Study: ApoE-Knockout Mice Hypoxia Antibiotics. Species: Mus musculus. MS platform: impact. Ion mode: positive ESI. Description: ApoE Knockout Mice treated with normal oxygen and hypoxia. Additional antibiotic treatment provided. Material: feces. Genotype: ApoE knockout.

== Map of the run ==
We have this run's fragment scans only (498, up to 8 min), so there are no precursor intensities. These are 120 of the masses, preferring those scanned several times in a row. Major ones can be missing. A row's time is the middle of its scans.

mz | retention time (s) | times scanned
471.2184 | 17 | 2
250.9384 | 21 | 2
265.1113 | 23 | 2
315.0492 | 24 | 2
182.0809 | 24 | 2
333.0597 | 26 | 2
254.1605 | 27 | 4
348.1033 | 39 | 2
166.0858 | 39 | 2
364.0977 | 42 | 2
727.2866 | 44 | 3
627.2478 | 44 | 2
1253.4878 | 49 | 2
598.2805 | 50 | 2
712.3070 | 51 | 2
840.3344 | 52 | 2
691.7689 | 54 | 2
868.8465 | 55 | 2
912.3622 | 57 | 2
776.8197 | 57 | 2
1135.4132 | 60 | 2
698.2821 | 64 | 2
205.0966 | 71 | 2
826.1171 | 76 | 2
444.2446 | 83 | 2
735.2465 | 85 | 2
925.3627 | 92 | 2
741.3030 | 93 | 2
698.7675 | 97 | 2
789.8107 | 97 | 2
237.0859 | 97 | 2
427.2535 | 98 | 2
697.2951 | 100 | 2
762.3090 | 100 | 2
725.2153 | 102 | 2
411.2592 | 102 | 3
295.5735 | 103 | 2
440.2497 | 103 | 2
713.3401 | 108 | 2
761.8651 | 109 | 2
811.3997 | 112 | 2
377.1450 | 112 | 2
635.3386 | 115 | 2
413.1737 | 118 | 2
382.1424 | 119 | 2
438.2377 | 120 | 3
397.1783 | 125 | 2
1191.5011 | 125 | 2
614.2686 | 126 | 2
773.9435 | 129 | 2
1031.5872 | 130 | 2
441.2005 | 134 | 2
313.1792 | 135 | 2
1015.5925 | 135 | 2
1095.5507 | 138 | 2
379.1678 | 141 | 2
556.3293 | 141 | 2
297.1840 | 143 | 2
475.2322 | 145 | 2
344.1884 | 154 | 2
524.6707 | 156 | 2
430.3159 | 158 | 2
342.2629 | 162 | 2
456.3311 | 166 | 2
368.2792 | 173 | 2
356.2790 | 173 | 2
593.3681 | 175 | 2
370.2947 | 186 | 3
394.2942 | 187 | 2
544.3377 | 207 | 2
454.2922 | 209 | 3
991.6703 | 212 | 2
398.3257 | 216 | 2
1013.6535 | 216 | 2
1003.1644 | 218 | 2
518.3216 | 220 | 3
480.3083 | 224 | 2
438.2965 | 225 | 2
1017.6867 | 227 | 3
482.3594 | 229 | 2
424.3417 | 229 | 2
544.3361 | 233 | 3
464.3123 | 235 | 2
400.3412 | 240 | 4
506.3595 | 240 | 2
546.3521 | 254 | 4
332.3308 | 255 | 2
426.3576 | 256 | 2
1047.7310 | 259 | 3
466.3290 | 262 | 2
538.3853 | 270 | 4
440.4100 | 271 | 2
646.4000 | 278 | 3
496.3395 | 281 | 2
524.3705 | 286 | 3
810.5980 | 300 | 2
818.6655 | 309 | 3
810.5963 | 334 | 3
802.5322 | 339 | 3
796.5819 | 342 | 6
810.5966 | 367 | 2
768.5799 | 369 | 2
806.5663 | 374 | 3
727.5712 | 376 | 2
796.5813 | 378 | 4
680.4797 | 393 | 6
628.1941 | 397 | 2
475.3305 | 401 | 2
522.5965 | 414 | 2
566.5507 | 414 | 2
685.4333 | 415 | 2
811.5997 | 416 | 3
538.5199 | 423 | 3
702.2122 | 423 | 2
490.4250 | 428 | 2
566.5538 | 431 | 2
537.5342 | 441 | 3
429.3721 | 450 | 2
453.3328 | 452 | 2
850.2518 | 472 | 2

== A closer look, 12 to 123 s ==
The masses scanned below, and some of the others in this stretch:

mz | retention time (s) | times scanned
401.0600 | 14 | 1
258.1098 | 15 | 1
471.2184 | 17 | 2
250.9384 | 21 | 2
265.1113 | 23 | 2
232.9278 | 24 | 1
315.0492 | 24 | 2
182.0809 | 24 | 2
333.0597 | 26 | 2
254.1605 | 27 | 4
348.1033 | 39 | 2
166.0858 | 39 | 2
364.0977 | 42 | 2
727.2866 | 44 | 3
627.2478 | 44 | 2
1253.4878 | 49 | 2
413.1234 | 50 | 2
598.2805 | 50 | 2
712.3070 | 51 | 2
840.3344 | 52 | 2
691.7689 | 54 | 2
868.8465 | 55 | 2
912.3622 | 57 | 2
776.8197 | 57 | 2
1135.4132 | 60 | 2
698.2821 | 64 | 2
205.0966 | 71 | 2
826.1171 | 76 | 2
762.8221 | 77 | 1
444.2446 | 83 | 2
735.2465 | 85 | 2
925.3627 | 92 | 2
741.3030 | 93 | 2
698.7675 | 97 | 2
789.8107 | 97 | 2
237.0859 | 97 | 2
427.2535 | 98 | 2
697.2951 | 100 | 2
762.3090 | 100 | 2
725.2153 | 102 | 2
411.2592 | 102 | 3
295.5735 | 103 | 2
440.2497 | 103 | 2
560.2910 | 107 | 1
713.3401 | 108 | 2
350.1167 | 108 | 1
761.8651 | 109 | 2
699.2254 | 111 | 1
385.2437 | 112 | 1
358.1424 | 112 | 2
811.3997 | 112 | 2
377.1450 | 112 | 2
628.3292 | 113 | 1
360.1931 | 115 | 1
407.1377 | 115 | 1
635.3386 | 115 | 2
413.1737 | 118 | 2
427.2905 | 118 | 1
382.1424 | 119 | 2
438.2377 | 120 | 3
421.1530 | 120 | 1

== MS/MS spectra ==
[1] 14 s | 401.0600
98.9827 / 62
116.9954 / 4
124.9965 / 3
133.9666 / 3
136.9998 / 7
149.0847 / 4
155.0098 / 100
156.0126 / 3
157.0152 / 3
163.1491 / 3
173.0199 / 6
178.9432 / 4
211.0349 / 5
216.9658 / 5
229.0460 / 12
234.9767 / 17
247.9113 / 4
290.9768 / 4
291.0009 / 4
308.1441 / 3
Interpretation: [M+H]+ of C9H22O13P2; best candidate, uncertain: bis(glycerophospho)glycerol, O=P(O)(OCC(O)CO)OCC(O)COP(=O)(O)OCC(O)CO. Confidence 0.61. Likely class: Organic phosphoric acids and derivatives.
Peak formulas, by exact mass:
  234.9767 C3H9O8P2+
  229.0460 C6H14O7P+
  216.9658 C3H7O7P2+
  211.0349 C6H12O6P+
  173.0199 C3H10O6P+
  155.0098 C3H8O5P+
  136.9998 C3H6O4P+
  98.9827 H4O4P+
Structure candidates for C9H22O13P2 [M+H]+, most likely first:
  bis(glycerophospho)glycerol, O=P(O)(OCC(O)CO)OCC(O)COP(=O)(O)OCC(O)CO: 0.61
  O=P(O)(OCC(O)CO)OP(=O)(OCC(O)CO)OCC(O)CO: 0.08
  not listed: 0.31

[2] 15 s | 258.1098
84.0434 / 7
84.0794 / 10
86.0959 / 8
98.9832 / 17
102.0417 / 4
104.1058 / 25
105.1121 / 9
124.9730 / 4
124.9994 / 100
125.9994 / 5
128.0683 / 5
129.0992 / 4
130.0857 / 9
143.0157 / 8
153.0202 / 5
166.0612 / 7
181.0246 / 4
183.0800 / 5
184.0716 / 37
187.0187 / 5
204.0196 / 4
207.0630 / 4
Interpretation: Tentative: Glycero-3-phosphocholine (C8H20NO6P, [M+H]+), C[N+](C)(C)CCOP(=O)([O-])OCC(O)CO, or a close isomer. Compound class: Glycerophospholipids.
Peak formulas, by exact mass:
  184.0716 C5H15NO4P+
  181.0246 C5H10O5P+
  166.0612 C5H13NO3P+
  124.9994 C2H6O4P+
  104.1058 C5H14NO+
  98.9832 H4O4P+
  86.0959 C5H12N+

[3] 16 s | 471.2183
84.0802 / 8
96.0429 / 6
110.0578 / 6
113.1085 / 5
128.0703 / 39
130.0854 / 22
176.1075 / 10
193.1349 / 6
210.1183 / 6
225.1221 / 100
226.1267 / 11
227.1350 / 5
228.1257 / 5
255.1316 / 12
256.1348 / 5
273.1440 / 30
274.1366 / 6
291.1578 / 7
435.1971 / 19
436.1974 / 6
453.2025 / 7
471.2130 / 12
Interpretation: Composition C18H35N2O12+; not identified further. Confidence 0.98.
Peak formulas, by exact mass:
  471.2130 C18H35N2O12+ precursor
  435.1971 C18H31N2O10+
  291.1578 C17H23O4+
  273.1440 C12H21N2O5+
  255.1316 C12H19N2O4+
  225.1221 C11H17N2O3+
  130.0854 C6H12NO2+
  128.0703 C6H10NO2+
  96.0429 C5H6NO+
  84.0802 C5H10N+

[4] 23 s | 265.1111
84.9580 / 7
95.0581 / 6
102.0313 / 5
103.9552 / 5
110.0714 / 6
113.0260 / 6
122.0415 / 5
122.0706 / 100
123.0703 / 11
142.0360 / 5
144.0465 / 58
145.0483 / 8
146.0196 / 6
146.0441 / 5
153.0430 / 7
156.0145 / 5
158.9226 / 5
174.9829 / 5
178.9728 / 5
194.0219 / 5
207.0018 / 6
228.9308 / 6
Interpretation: Composition C12H17N4OS+; not identified further. Confidence 1.00. Likely class: Diazines.
Peak formulas, by exact mass:
  144.0465 C6H10NOS+
  122.0706 C6H8N3+
  110.0714 C5H8N3+

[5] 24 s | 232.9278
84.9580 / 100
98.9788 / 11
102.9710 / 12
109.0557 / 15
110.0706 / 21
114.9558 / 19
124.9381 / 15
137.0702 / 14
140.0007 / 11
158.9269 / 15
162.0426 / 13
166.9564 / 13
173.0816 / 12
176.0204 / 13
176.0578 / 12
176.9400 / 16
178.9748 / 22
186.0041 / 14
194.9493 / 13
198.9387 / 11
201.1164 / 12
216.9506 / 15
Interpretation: Ion formula probably C4H3NaO6PS+. Another ion of the same compound would help confirm this. Some main peaks are unassigned, so the spectrum may be mixed.

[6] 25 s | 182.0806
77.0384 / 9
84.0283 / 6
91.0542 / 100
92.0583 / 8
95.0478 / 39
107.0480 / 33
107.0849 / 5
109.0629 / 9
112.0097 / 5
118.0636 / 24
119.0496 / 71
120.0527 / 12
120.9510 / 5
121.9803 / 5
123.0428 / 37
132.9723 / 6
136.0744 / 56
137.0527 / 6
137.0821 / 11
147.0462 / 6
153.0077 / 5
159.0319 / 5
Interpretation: Level 3: C9H11NO3 | [M+H]+ | Tyrosine or isomer | c1(O)ccc(CC(N)C(=O)O)cc1.
Peak formulas, by exact mass:
  136.0744 C8H10NO+
  123.0428 C7H7O2+
  119.0496 C8H7O+
  118.0636 C8H8N+
  107.0480 C7H7O+
  95.0478 C6H7O+
  91.0542 C7H7+
  77.0384 C6H5+

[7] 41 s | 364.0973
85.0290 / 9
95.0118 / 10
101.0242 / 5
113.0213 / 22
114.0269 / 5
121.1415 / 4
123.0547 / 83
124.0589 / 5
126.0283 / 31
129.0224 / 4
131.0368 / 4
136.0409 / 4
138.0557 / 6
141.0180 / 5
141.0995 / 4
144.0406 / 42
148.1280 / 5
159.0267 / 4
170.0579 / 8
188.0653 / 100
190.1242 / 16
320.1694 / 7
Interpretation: Likely formula C12H17N3O10 ([M+H]+, ion C12H18N3O10+). Confidence 0.94. Likely class: Organooxygen compounds.
Peak formulas, by exact mass:
  188.0653 C6H10N3O4+
  141.0180 C6H5O4+
  126.0283 C4H4N3O2+
  123.0547 C6H7N2O+
  113.0213 C3H3N3O2+•
  95.0118 C5H3O2+
  85.0290 C4H5O2+
Structure candidates for C12H17N3O10 [M+H]+, most likely first:
  O=C(O)C1OC(OCCn2c([N+](=O)[O-])cnc2CO)C(O)C(O)C1O: 0.48
  O=C(O)C1OC(OCc2ncc([N+](=O)[O-])n2CCO)C(O)C(O)C1O (in silico): 0.08
  not listed: 0.44

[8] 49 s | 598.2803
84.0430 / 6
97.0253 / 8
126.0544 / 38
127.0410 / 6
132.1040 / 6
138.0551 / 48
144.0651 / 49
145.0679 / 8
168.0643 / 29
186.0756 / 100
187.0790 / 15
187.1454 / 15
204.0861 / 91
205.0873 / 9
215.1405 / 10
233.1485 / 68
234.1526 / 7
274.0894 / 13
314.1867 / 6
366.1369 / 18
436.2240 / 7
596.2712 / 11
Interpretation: Likely formula C24H43N3O14 ([M+H]+, ion C24H44N3O14+). Confidence 0.96. Likely class: Organooxygen compounds.
Peak formulas, by exact mass:
  436.2240 C18H34N3O9+
  366.1369 C14H24NO10+
  274.0894 C11H16NO7+
  233.1485 C10H21N2O4+
  204.0861 C8H14NO5+
  186.0756 C8H12NO4+
  168.0643 C8H10NO3+
  144.0651 C6H10NO3+
  138.0551 C7H8NO2+
  126.0544 C6H8NO2+
  84.0430 C4H6NO+
Structure candidates for C24H43N3O14 [M+H]+, most likely first:
  CCC(C)C(NC(=O)C(N)C(C)OC1OC(CO)C(O)C(OC2OC(CO)C(O)C(O)C2O)C1NC(C)=O)C(=O)O (in silico): 0.08
  CC(=O)NC1C(OC(C)C(N)C(=O)NC(CC(C)C)C(=O)O)OC(CO)C(O)C1OC1OC(CO)C(O)C(O)C1O (in silico): 0.04
  not listed: 0.88

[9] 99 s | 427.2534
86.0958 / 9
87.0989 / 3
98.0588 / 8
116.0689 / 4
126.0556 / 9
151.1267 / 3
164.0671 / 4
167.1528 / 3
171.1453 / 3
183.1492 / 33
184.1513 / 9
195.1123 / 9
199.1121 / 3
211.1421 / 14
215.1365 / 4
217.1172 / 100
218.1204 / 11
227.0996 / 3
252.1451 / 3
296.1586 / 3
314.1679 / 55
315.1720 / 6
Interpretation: Likely formula C20H34N4O6 ([M+H]+, ion C20H35N4O6+). Confidence 0.95. Likely class: Polypeptides.
Peak formulas, by exact mass:
  314.1679 C14H24N3O5+
  217.1172 C9H17N2O4+
  215.1365 C10H19N2O3+
  211.1421 C11H19N2O2+
  195.1123 C10H15N2O2+
  183.1492 C10H19N2O+
  98.0588 C5H8NO+
  86.0958 C5H12N+
Structure candidates for C20H34N4O6 [M+H]+, most likely first:
  CC(C)CC(N)C(=O)N1CCCC1C(=O)N1CCCC1C(=O)NC(C(=O)O)C(C)O (in silico): 0.12
  CCC(C)C(N)C(=O)N1CCCC1C(=O)N1CCCC1C(=O)NC(C(=O)O)C(C)O (in silico): 0.08
  not listed: 0.80

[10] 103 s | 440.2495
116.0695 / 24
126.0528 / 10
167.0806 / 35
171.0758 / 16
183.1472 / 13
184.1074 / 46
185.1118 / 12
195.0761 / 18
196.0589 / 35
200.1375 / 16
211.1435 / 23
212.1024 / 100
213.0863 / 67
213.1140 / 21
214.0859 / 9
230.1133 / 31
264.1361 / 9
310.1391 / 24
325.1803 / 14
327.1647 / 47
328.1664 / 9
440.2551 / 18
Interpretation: Likely formula C20H33N5O6 ([M+H]+, ion C20H34N5O6+). Confidence 0.96.
Peak formulas, by exact mass:
  327.1647 C14H23N4O5+
  310.1391 C14H20N3O5+
  264.1361 C18H18NO+
  230.1133 C9H16N3O4+
  214.0859 C13H12NO2+
  213.1140 C14H15NO+•
  213.0863 C9H13N2O4+
  212.1024 C9H14N3O3+
  211.1435 C11H19N2O2+
  200.1375 C9H18N3O2+
  196.0589 C9H10NO4+
  195.0761 C9H11N2O3+
  184.1074 C8H14N3O2+
  171.0758 C7H11N2O3+
  167.0806 C8H11N2O2+
  116.0695 C5H10NO2+
Structure candidates for C20H33N5O6 [M+H]+, most likely first:
  CCC(C)C(N)C(=O)N1CCCC1C(=O)NC(CC(N)=O)C(=O)N1CCCC1C(=O)O (in silico): 0.08
  CC(C)CC(N)C(=O)N1CCCC1C(=O)NC(CC(N)=O)C(=O)N1CCCC1C(=O)O (in silico): 0.05
  not listed: 0.87

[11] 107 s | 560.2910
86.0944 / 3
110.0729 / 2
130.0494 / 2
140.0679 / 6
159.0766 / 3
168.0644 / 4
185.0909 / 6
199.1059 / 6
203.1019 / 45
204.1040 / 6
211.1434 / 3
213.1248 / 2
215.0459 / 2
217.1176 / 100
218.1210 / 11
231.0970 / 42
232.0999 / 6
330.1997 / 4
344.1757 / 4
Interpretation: Likely formula C24H41N5O10 ([M+H]+, ion C24H42N5O10+). Confidence 0.97.
Peak formulas, by exact mass:
  344.1757 C10H26N5O8+
  231.0970 C9H15N2O5+
  217.1176 C9H17N2O4+
  203.1019 C8H15N2O4+
  199.1059 C9H15N2O3+
  185.0909 C8H13N2O3+
  168.0644 C8H10NO3+
Structure candidates for C24H41N5O10 [M+H]+, most likely first:
  CCC(C)C(NC(=O)C(CCC(=O)O)NC(=O)C(N)C(C)O)C(=O)N1CCCC1C(=O)NC(C(=O)O)C(C)O (in silico): 0.12
  CC(C)CC(NC(=O)C(CCC(=O)O)NC(=O)C(N)C(C)O)C(=O)N1CCCC1C(=O)NC(C(=O)O)C(C)O (in silico): 0.07
  not listed: 0.81

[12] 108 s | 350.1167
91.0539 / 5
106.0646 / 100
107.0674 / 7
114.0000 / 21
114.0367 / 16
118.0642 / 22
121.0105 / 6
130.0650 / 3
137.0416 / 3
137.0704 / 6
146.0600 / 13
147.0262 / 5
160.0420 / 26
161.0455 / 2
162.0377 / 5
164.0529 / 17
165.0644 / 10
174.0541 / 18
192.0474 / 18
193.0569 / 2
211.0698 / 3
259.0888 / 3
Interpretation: Neutral formula C16H19N3O4S ([M+H]+); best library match Ampicillin, SMILES CC1(C)SC2C(NC(=O)C(N)c3ccccc3)C(=O)N2C1C(=O)O.
Peak formulas, by exact mass:
  259.0888 C14H15N2OS+
  211.0698 C9H11N2O4+
  192.0474 C10H10NOS+
  174.0541 C10H8NO2+
  165.0644 C8H9N2O2+
  164.0529 C9H10NS+
  160.0420 C6H10NO2S+
  147.0262 C9H7S+
  146.0600 C9H8NO+
  137.0704 C7H9N2O+
  121.0105 C7H5S+
  118.0642 C8H8N+
  114.0367 C5H8NS+
  114.0000 C4H4NOS+
  106.0646 C7H8N+ (piece *C(N)c1ccccc1)
  91.0539 C7H7+ benzyl/tropylium

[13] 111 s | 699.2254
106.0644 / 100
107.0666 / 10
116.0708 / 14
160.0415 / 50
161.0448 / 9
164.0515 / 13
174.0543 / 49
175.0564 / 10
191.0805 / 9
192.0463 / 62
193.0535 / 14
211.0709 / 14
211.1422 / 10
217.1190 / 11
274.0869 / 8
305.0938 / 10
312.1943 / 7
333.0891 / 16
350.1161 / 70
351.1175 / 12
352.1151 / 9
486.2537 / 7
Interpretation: Appears at about the same time as scan 12, and together they fit one molecule, C16H19N3O4S, as [M+H]+ there and [2M+H]+ here. The ion is then C32H39N6O8S2+.
Peak formulas, by exact mass:
  217.1190 C10H13N6+
  211.1422 C11H19N2O2+
  193.0535 C8H9N4S+
  192.0463 C10H10NOS+
  191.0805 C10H11N2O2+
  174.0543 C10H8NO2+
  164.0515 C9H10NS+
  160.0415 C6H10NO2S+
  116.0708 C5H10NO2+
  106.0644 C7H8N+

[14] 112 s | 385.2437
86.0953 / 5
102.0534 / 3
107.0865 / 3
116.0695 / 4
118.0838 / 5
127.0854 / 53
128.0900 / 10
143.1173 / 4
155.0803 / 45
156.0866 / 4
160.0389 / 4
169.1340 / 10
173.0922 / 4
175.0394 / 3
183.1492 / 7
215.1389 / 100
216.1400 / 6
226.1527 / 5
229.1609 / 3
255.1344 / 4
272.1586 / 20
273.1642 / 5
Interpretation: Likely formula C18H32N4O5 ([M+H]+, ion C18H33N4O5+). Confidence 0.95. Likely class: Polypeptides.
Peak formulas, by exact mass:
  272.1586 C12H22N3O4+
  226.1527 C11H20N3O2+
  215.1389 C10H19N2O3+
  183.1492 C10H19N2O+
  155.0803 C7H11N2O2+
  127.0854 C6H11N2O+
  116.0695 C5H10NO2+
  86.0953 C5H12N+
Structure candidates for C18H32N4O5 [M+H]+, most likely first:
  CCC(C)C(N)C(=O)NCC(=O)N1CCCC1C(=O)NC(C(=O)O)C(C)C (in silico): 0.11
  CC(C)CC(N)C(=O)NCC(=O)N1CCCC1C(=O)NC(C(=O)O)C(C)C (in silico): 0.11
  not listed: 0.78

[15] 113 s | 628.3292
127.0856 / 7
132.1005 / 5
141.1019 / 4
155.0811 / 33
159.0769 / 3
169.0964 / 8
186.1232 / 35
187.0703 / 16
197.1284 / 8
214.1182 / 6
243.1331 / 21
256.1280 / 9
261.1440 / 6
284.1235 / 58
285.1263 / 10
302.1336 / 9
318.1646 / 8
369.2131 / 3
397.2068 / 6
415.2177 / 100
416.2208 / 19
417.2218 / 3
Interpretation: Likely formula C27H45N7O10 ([M+H]+, ion C27H46N7O10+). Confidence 0.99.
Peak formulas, by exact mass:
  415.2177 C18H31N4O7+
  214.1182 C9H16N3O3+
  197.1284 C10H17N2O2+
  187.0703 C7H11N2O4+
  186.1232 C8H16N3O2+
  169.0964 C8H13N2O2+
  155.0811 C7H11N2O2+
  132.1005 C6H14NO2+
  127.0856 C6H11N2O+
Structure candidates for C27H45N7O10 [M+H]+, most likely first:
  CCC(C)C(NC(=O)C(CCC(=O)O)NC(=O)CNC(=O)C1CCCN1C(=O)C(NC(=O)C(N)CC(N)=O)C(C)C)C(=O)O (in silico): 0.08
  CC(C)CC(NC(=O)C(CCC(=O)O)NC(=O)CNC(=O)C1CCCN1C(=O)C(NC(=O)C(N)CC(N)=O)C(C)C)C(=O)O (in silico): 0.03
  not listed: 0.89

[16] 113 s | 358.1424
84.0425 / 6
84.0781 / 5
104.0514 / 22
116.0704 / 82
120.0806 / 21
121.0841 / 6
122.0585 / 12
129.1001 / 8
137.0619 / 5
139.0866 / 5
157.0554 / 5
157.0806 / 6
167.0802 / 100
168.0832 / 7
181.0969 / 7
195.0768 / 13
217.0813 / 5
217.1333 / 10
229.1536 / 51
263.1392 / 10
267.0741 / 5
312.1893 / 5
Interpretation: Likely formula C15H23N3O5S ([M+H]+, ion C15H24N3O5S+). Confidence 0.79.
Peak formulas, by exact mass:
  263.1392 C14H19N2O3+
  229.1536 C11H21N2O3+
  217.1333 C13H17N2O+
  217.0813 C8H13N2O5+
  181.0969 C9H13N2O2+
  167.0802 C8H11N2O2+
  139.0866 C7H11N2O+
  137.0619 C5H13O2S+
  122.0585 C7H8NO+
  120.0806 C8H10N+
  116.0704 C5H10NO2+
  104.0514 C4H10NS+
Structure candidates, most likely first:
  CSCCC(NC(=O)C1CCC(=O)N1)C(=O)N1CCCC1C(=O)O as [M+H]+ (in silico): 0.20
  Glu-Met-Pro, CSCCC(NC(=O)C(N)CCC(=O)O)C(=O)N1CCCC1C(=O)O as [M+H-H2O]+: 0.04
  not listed: 0.76

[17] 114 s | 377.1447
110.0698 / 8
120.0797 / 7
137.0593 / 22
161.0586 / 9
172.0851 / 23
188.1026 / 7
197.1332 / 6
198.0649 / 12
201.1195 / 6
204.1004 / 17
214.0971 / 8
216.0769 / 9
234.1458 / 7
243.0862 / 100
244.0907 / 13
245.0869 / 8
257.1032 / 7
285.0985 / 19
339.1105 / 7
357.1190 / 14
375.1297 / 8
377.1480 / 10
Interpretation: [M+H]+ of C17H20N4O6; best candidate, uncertain: Riboflavin, Cc1cc2nc3c(=O)[nH]c(=O)nc-3n(CC(O)C(O)C(O)CO)c2cc1C. Confidence 0.69. Likely class: Pteridines and derivatives.
Peak formulas, by exact mass:
  377.1480 C17H21N4O6+ precursor
  245.0869 C8H13N4O5+
  214.0971 C12H12N3O+
  204.1004 C12H14NO2+
  198.0649 C11H8N3O+
  188.1026 C7H14N3O3+
  172.0851 C10H10N3+
  161.0586 C10H9O2+
  137.0593 C8H9O2+
  120.0797 C8H10N+
  110.0698 C5H8N3+
Structure candidates for C17H20N4O6 [M+H]+, most likely first:
  Riboflavin, Cc1cc2nc3c(=O)[nH]c(=O)nc-3n(CC(O)C(O)C(O)CO)c2cc1C: 0.69
  Cc1cc2nc3[nH]c(=O)n(CC(O)C(O)C(O)CO)c(=O)c3nc2cc1C: 0.08
  Cc1cccc2c1nc1c(=O)n(C)c(=O)nc-1n2CC(O)C(O)C(O)CO: 0.05
  Cc1cc(CC(O)C(O)C(O)CO)c2nc3[nH]c(=O)[nH]c(=O)c3nc2c1C: 0.04
  not listed: 0.14

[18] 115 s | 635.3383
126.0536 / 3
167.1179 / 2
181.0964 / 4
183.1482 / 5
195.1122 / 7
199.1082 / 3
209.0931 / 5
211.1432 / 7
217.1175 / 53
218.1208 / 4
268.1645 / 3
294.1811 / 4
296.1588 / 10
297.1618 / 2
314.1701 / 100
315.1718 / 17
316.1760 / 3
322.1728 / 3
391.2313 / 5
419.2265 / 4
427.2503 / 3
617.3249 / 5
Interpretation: Likely formula C30H46N6O9 ([M+H]+, ion C30H47N6O9+). Confidence 0.92. Likely class: Polypeptides.
Peak formulas, by exact mass:
  617.3249 C30H45N6O8+
  314.1701 C14H24N3O5+
  296.1588 C14H22N3O4+
  211.1432 C11H19N2O2+
  195.1122 C10H15N2O2+
  183.1482 C10H19N2O+
Structure candidates for C30H46N6O9 [M+H]+, most likely first:
  CC(C)CC(NC(=O)C1CCCN1C(=O)C1CCC(=O)N1)C(=O)N1CCCC1C(=O)N1CCCC1C(=O)NC(C(=O)O)C(C)O (in silico): 0.13
  CCC(C)C(NC(=O)C1CCCN1C(=O)C1CCC(=O)N1)C(=O)N1CCCC1C(=O)N1CCCC1C(=O)NC(C(=O)O)C(C)O (in silico): 0.03
  not listed: 0.84

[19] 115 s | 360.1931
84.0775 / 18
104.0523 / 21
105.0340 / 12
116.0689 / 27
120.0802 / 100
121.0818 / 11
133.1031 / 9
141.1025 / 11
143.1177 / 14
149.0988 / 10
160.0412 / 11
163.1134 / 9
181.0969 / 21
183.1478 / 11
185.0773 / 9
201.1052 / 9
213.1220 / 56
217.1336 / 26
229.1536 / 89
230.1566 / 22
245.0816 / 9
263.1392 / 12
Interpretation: Likely formula C19H25N3O4 ([M+H]+, ion C19H26N3O4+). Confidence 0.72.
Peak formulas, by exact mass:
  263.1392 C14H19N2O3+
  229.1536 C11H21N2O3+
  217.1336 C13H17N2O+
  213.1220 C10H17N2O3+
  183.1478 C10H19N2O+
  181.0969 C9H13N2O2+
  143.1177 C7H15N2O+
  141.1025 C7H13N2O+
  120.0802 C8H10N+
Structure candidates for C19H25N3O4 [M+H]+, most likely first:
  Phe-Pro-Pro, NC(Cc1ccccc1)C(=O)N1CCCC1C(=O)N1CCCC1C(=O)O: 0.18
  Pro-Phe-Pro, O=C(NC(Cc1ccccc1)C(=O)N1CCCC1C(=O)O)C1CCCN1: 0.03
  not listed: 0.79

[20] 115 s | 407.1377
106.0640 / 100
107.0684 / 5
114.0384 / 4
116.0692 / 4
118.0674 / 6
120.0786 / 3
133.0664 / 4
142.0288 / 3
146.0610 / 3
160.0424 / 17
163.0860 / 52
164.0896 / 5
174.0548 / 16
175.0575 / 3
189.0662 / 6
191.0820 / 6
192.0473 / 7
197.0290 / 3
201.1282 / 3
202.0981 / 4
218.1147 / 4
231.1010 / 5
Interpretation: [M+H]+ of C18H22N4O5S; a weak lead is CNC(=O)NC(C(=O)NC1C(=O)N2C1SC(C)(C)C2C(=O)O)c1ccccc1 or something close to it. Confidence 0.52.
Peak formulas, by exact mass:
  231.1010 C14H15O3+
  192.0473 C10H10NOS+
  174.0548 C10H8NO2+
  163.0860 C9H11N2O+
  160.0424 C6H10NO2S+
  118.0674 C5H12NS+
  106.0640 C7H8N+

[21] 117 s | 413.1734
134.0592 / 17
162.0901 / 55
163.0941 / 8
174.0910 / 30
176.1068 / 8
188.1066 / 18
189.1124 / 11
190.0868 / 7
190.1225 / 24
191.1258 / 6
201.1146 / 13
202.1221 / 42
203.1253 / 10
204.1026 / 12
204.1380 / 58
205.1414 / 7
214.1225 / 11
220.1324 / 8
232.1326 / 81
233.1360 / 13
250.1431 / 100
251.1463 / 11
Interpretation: Ion formula probably C19H29N2O6S+. A better scan would help confirm this. Confidence 0.78.
Peak formulas, by exact mass:
  250.1431 C14H20NO3+
  232.1326 C14H18NO2+
  220.1324 C13H18NO2+
  214.1225 C14H16NO+
  204.1380 C13H18NO+
  202.1221 C13H16NO+
  201.1146 C13H15NO+•
  190.1225 C12H16NO+
  188.1066 C12H14NO+
  176.1068 C11H14NO+
  174.0910 C11H12NO+
  162.0901 C10H12NO+
  134.0592 C8H8NO+

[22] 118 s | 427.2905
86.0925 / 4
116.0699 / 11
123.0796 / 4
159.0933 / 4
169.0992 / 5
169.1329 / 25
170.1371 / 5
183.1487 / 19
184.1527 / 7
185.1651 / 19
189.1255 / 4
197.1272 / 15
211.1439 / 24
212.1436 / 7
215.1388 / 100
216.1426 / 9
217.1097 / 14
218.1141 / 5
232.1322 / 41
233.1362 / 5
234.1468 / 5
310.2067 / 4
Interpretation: Likely formula C21H38N4O5 ([M+H]+, ion C21H39N4O5+). Confidence 0.88.
Peak formulas, by exact mass:
  234.1468 C14H20NO2+
  232.1322 C14H18NO2+
  217.1097 C13H15NO2+•
  215.1388 C10H19N2O3+
  212.1436 C15H18N+
  211.1439 C11H19N2O2+
  197.1272 C10H17N2O2+
  189.1255 C13H17O+
  185.1651 C10H21N2O+
  183.1487 C10H19N2O+
  169.1329 C9H17N2O+
  123.0796 C8H11O+
  116.0699 C5H10NO2+
Structure candidates for C21H38N4O5 [M+H]+, most likely first:
  CC(C)CC(NC(=O)C(N)C(C)C)C(=O)N1CCCC1C(=O)NC(C(=O)O)C(C)C: 0.23
  CCC(C)C(NC(=O)C(N)C(C)C)C(=O)N1CCCC1C(=O)NC(C(=O)O)C(C)C (in silico): 0.09
  not listed: 0.68

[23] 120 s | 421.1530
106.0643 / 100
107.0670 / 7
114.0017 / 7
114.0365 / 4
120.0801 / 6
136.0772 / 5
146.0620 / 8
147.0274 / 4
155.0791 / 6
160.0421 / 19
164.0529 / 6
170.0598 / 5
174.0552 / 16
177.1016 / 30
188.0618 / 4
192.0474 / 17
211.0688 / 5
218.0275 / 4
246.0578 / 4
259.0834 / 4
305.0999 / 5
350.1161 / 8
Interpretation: [M+H]+ of C19H24N4O5S; a weak lead is CC(N)C(=O)NC(C(=O)NC1C(=O)N2C1SC(C)(C)C2C(=O)O)c1ccccc1 or something close to it. Confidence 0.58. Likely class: Peptidomimetics.
Peak formulas, by exact mass:
  350.1161 C16H20N3O4S+
  192.0474 C10H10NOS+
  177.1016 C10H13N2O+
  174.0552 C10H8NO2+
  170.0598 C11H8NO+
  160.0421 C6H10NO2S+
  147.0274 C5H7O5+
  146.0620 C6H12NOS+
  120.0801 C8H10N+
  114.0365 C5H8NS+
  106.0643 C7H8N+

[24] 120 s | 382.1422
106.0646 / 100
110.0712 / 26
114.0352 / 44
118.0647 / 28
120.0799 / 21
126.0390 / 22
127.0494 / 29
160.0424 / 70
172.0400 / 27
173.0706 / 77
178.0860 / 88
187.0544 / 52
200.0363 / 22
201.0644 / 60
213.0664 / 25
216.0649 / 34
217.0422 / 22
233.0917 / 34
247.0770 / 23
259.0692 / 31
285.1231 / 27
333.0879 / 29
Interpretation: Likely formula C17H23N3O5S ([M+H]+, ion C17H24N3O5S+). Confidence 0.75. Likely class: Carboxylic acids and derivatives. A better scan would help confirm this.
Peak formulas, by exact mass:
  333.0879 C16H17N2O4S+
  285.1231 C16H17N2O3+
  259.0692 C13H11N2O4+
  247.0770 C14H15O2S+
  233.0917 C12H13N2O3+
  217.0422 C11H9N2OS+
  201.0644 C11H9N2O2+
  200.0363 C8H10NO3S+
  178.0860 C10H12NO2+
  173.0706 C10H9N2O+
  160.0424 C6H10NO2S+
  127.0494 C5H7N2O2+
  126.0390 C2H8NO5+
  120.0799 C8H10N+
  118.0647 C8H8N+
  110.0712 C5H8N3+
  106.0646 C7H8N+
Structure candidates for C17H23N3O5S [M+H]+, most likely first:
  COC(=O)C(NC(=O)C(N)c1ccccc1)C1NC(C(=O)O)C(C)(C)S1 (in silico): 0.11
  not listed: 0.89

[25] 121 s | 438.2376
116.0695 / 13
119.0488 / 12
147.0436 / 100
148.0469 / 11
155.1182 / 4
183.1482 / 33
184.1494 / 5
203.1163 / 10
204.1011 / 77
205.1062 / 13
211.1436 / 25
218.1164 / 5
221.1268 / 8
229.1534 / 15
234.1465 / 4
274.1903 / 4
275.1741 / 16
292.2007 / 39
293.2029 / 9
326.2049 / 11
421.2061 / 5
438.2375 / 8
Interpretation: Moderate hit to Dicoumaroyl Spermidine, O=C(C=Cc1ccc(O)cc1)NCCCCNCCCNC(=O)C=Cc1ccc(O)cc1; C25H31N3O4 as [M+H]+. The formula is firmer than the structure.
Peak formulas, by exact mass:
  438.2375 C25H32N3O4+ precursor
  292.2007 C16H26N3O2+
  275.1741 C16H23N2O2+
  274.1903 C16H24N3O+
  221.1268 C12H17N2O2+
  204.1011 C12H14NO2+
  203.1163 C12H15N2O+
  147.0436 C9H7O2+
  119.0488 C8H7O+

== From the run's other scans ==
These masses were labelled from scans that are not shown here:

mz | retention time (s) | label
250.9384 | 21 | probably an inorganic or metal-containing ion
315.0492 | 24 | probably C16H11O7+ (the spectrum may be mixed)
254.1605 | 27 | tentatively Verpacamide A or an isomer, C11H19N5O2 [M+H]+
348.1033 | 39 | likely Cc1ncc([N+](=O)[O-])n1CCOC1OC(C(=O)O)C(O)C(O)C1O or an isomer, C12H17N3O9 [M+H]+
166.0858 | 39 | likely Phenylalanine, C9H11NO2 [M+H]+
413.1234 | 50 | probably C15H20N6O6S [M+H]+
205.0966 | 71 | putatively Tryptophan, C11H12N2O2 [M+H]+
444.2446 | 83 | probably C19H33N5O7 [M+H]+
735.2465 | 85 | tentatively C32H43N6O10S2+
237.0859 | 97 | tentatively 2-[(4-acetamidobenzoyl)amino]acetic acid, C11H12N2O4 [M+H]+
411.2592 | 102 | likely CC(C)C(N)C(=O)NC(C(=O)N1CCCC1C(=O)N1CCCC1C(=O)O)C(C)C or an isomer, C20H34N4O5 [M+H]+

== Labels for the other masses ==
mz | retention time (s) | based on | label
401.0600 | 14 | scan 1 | tentatively bis(glycerophospho)glycerol, C9H22O13P2 [M+H]+
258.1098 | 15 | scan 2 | tentatively Glycero-3-phosphocholine or an isomer, C8H20NO6P [M+H]+
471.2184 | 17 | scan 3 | C18H35N2O12+
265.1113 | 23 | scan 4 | C12H17N4OS+
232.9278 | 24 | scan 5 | tentatively C4H3NaO6PS+ (the spectrum may be mixed)
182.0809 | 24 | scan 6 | tentatively Tyrosine or an isomer, C9H11NO3 [M+H]+
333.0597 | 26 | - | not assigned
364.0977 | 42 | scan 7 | probably C12H17N3O10 [M+H]+
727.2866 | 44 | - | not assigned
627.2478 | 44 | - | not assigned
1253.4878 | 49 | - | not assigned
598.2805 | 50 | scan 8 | probably C24H43N3O14 [M+H]+
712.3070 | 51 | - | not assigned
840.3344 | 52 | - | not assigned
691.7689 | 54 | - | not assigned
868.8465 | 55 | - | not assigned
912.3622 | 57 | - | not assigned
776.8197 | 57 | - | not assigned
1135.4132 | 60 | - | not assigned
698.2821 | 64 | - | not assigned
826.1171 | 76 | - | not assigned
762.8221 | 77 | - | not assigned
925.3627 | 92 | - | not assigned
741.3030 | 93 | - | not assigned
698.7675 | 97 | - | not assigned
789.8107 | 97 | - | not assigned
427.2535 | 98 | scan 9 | probably C20H34N4O6 [M+H]+
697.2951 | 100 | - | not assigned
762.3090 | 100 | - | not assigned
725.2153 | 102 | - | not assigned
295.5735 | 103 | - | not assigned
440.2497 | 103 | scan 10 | probably C20H33N5O6 [M+H]+
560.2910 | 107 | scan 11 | probably C24H41N5O10 [M+H]+
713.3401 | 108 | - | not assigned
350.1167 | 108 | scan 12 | putatively Ampicillin, C16H19N3O4S [M+H]+
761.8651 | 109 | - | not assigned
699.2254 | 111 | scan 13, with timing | probably [2M+H]+ of the molecule that gives 350.1167 (putatively Ampicillin)
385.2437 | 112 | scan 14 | probably C18H32N4O5 [M+H]+
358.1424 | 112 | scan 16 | probably C15H23N3O5S [M+H]+
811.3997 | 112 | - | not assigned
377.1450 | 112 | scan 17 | tentatively Riboflavin, C17H20N4O6 [M+H]+
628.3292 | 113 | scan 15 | probably C27H45N7O10 [M+H]+
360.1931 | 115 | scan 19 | probably C19H25N3O4 [M+H]+
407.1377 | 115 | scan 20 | tentatively CNC(=O)NC(C(=O)NC1C(=O)N2C1SC(C)(C)C2C(=O)O)c1ccccc1 or an isomer, C18H22N4O5S [M+H]+
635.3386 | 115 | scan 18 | probably C30H46N6O9 [M+H]+
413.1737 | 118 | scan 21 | tentatively C19H29N2O6S+
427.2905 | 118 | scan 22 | probably C21H38N4O5 [M+H]+
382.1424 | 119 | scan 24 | probably C17H23N3O5S [M+H]+
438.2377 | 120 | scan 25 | tentatively Dicoumaroyl Spermidine or an isomer, C25H31N3O4 [M+H]+
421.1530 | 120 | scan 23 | tentatively CC(N)C(=O)NC(C(=O)NC1C(=O)N2C1SC(C)(C)C2C(=O)O)c1ccccc1 or an isomer, C19H24N4O5S [M+H]+

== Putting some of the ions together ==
- At 108 s, 2 masses probably come from one molecule, putatively Ampicillin (C16H19N3O4S): 350.1167 [M+H]+ and 699.2254 [2M+H]+.